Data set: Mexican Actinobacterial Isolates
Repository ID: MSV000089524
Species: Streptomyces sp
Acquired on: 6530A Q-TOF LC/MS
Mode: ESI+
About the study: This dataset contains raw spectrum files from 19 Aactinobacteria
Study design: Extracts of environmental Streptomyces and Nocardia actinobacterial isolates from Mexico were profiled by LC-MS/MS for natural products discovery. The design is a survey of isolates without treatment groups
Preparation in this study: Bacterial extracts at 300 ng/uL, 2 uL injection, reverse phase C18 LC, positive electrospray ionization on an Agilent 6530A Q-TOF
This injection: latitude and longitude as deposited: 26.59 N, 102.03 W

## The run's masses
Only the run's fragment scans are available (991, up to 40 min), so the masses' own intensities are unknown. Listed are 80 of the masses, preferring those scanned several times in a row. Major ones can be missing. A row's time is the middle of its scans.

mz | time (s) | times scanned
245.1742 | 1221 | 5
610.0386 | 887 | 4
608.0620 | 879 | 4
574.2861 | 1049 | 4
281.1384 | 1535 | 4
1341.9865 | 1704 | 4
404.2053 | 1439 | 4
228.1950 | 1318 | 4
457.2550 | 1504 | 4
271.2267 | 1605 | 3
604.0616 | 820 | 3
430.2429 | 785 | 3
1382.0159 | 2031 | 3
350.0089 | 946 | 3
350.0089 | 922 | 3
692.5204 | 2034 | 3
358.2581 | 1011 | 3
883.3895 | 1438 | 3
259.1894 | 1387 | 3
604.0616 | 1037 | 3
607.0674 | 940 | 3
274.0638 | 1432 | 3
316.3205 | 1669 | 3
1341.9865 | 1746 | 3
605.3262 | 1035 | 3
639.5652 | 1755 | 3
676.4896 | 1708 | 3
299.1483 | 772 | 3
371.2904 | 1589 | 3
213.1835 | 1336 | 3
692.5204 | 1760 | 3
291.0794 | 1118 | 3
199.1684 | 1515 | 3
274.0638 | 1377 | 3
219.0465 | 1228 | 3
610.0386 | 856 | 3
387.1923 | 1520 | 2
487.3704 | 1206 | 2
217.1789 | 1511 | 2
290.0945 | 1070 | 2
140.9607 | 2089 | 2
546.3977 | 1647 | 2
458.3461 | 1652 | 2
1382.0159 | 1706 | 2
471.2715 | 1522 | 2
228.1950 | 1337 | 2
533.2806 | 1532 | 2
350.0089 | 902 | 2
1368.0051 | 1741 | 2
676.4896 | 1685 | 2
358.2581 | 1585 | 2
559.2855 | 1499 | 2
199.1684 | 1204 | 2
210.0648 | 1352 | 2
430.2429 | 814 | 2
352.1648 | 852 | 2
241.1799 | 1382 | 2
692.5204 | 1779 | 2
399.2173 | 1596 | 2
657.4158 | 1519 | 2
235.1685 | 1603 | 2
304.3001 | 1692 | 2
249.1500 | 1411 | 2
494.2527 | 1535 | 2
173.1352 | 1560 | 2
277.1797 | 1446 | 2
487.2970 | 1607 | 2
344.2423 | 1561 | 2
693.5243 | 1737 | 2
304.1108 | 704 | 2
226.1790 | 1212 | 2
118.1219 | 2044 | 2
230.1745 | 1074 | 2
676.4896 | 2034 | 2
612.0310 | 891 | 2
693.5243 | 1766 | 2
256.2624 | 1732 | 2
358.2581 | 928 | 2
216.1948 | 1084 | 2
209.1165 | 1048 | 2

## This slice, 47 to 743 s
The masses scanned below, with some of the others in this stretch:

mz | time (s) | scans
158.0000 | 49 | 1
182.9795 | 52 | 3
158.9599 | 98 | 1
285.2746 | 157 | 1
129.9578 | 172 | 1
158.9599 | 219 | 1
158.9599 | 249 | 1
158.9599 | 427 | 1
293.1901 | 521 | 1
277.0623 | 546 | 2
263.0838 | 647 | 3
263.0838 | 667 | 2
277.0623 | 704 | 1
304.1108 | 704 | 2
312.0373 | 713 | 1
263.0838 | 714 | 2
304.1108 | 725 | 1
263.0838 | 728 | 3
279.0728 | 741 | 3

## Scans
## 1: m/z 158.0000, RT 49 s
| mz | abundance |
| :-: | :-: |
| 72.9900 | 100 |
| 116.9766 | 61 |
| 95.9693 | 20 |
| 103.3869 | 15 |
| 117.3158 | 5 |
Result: Likely inorganic or metal-containing ion. Estimated probability 0.80.

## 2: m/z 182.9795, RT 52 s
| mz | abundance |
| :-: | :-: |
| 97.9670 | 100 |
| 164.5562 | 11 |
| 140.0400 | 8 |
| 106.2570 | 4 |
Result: Likely inorganic or metal-containing ion. This scan alone may not settle the call. Estimated probability 0.78.

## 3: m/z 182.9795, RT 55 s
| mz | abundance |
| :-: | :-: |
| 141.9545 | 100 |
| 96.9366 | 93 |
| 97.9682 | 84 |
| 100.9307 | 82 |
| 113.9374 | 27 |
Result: Likely inorganic or metal-containing ion. Estimated probability 0.80.

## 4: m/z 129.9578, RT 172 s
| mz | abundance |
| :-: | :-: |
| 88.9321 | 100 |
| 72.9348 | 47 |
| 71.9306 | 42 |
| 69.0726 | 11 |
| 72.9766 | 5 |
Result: Likely iron adduct ion: FeH2N4O+. Estimated probability 0.74.

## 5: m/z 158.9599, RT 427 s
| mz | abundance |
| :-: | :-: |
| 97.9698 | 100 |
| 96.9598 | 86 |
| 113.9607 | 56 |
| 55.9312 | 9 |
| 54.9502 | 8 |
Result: Likely inorganic or metal-containing ion. Estimated probability 0.80.

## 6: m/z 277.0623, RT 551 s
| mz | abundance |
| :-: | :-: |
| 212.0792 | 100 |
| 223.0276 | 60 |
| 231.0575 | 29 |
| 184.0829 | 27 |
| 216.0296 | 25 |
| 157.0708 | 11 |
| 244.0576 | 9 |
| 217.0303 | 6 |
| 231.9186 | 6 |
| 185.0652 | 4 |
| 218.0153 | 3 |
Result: Neutral losses: CH2O2 to 231.0575, 3 H2O to 223.0276.

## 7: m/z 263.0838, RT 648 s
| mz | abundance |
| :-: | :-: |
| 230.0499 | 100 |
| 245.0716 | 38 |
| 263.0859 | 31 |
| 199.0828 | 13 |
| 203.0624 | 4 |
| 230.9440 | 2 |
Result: Likely formula C13H14N2O2S ([M+H]+, ion C13H15N2O2S+). Estimated probability 0.90.
Fragment ions:
  263.0859: C13H15N2O2S+ (precursor)
  245.0716: C13H13N2OS+ (loss of H2O)
Ranked candidates for C13H14N2O2S [M+H]+:
  COc1cc(-c2ccccn2)nc(CO)c1SC (0.46)
  other (0.54)

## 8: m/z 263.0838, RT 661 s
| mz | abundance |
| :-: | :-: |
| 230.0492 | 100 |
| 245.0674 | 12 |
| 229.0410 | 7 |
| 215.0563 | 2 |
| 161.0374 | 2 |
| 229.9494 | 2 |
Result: Likely formula C13H14N2O2S ([M+H]+, ion C13H15N2O2S+). Estimated probability 0.90.
Fragment ions:
  229.0410: C12H9N2OS+
Ranked candidates for C13H14N2O2S [M+H]+:
  COc1cc(-c2ccccn2)nc(CO)c1SC (0.46)
  other (0.54)

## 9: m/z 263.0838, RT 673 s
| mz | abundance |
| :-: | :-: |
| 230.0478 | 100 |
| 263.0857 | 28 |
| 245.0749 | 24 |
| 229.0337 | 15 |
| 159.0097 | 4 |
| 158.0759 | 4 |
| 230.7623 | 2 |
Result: Likely formula C13H14N2O2S ([M+H]+, ion C13H15N2O2S+). This scan alone may not settle the call. Estimated probability 0.78.
Fragment ions:
  263.0857: C13H15N2O2S+ (precursor)
  245.0749: C13H13N2OS+ (loss of H2O)
Ranked candidates for C13H14N2O2S [M+H]+:
  COc1cc(-c2ccccn2)nc(CO)c1SC (0.33)
  other (0.67)

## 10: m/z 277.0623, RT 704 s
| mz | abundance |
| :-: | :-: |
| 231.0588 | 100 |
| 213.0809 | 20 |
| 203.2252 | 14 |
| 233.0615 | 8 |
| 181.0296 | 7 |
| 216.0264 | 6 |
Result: Formula candidates: C14H14O4P+ 0.47.

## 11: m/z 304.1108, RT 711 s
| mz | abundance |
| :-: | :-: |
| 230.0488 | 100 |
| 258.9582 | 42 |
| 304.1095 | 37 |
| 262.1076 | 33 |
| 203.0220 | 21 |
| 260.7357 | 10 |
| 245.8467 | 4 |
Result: Ion formula probably C15H18N3O2S+. Another ion of the same compound would help confirm this.

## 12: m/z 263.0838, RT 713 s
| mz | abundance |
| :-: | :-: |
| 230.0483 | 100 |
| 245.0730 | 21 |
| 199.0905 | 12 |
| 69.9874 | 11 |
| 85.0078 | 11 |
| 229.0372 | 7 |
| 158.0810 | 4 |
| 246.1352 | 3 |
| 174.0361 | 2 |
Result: Likely formula C13H14N2O2S ([M+H]+, ion C13H15N2O2S+). Estimated probability 0.88.
Fragment ions:
  245.0730: C13H13N2OS+ (loss of H2O)
Ranked candidates for C13H14N2O2S [M+H]+:
  COc1cc(-c2ccccn2)nc(CO)c1SC (0.46)
  other (0.54)

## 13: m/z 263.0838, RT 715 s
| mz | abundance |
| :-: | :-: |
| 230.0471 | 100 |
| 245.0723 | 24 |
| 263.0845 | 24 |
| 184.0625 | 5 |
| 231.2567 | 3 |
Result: Neutral losses: H2O to 245.0723. Formula candidates: C14H16O3P+ 0.51; C15H16ClO2+ 0.37; C16H11N2O2+ 0.08. Top candidate: [M+H]+ of C14H15O3P.

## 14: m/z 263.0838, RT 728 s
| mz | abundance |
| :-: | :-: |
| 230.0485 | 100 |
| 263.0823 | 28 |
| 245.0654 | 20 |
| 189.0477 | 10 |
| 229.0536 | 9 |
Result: Likely formula C13H14N2O2S ([M+H]+, ion C13H15N2O2S+). Estimated probability 0.89.
Fragment ions:
  263.0823: C13H15N2O2S+ (precursor)
  189.0477: C10H9N2S+ (loss of C3H6O2)
Ranked candidates for C13H14N2O2S [M+H]+:
  COc1cc(-c2ccccn2)nc(CO)c1SC (0.46)
  other (0.54)

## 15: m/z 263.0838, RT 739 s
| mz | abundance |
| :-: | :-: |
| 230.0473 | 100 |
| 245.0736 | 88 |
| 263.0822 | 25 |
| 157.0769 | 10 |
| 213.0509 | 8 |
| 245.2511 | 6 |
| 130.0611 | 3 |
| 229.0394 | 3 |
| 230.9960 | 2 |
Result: Ion formula probably C13H15N2O2S+. This scan alone may not settle the call.

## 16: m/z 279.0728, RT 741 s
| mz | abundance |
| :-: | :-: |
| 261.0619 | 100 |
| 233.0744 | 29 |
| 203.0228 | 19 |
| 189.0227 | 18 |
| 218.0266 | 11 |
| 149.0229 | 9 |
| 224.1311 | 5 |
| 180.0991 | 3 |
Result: Neutral losses: H2O to 261.0619. Formula candidates: C9H16N2O6P+ 0.34.

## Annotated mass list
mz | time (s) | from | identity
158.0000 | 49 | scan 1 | probably an inorganic or metal-containing ion
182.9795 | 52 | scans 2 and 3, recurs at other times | probably an inorganic or metal-containing ion (perhaps background, or a peak's tail)
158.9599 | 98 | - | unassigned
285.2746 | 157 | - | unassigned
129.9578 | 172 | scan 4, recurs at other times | probably an iron adduct ion (perhaps background, or a peak's tail)
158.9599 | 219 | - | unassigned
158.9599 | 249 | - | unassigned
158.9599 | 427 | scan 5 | probably an inorganic or metal-containing ion
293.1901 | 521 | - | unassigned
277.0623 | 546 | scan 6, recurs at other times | unassigned (perhaps background, or a peak's tail)
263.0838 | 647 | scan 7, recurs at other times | probably C13H14N2O2S [M+H]+ (perhaps background, or a peak's tail)
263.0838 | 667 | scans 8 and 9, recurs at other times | probably C13H14N2O2S [M+H]+ (perhaps background, or a peak's tail)
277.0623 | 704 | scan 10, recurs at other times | unassigned (perhaps background, or a peak's tail)
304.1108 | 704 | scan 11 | tentatively C15H18N3O2S+
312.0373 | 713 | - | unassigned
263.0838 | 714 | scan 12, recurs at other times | probably C13H14N2O2S [M+H]+ (perhaps background, or a peak's tail)
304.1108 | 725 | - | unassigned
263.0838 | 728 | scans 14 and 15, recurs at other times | probably C13H14N2O2S [M+H]+ (perhaps background, or a peak's tail)
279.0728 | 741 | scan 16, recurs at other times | unassigned (perhaps background, or a peak's tail)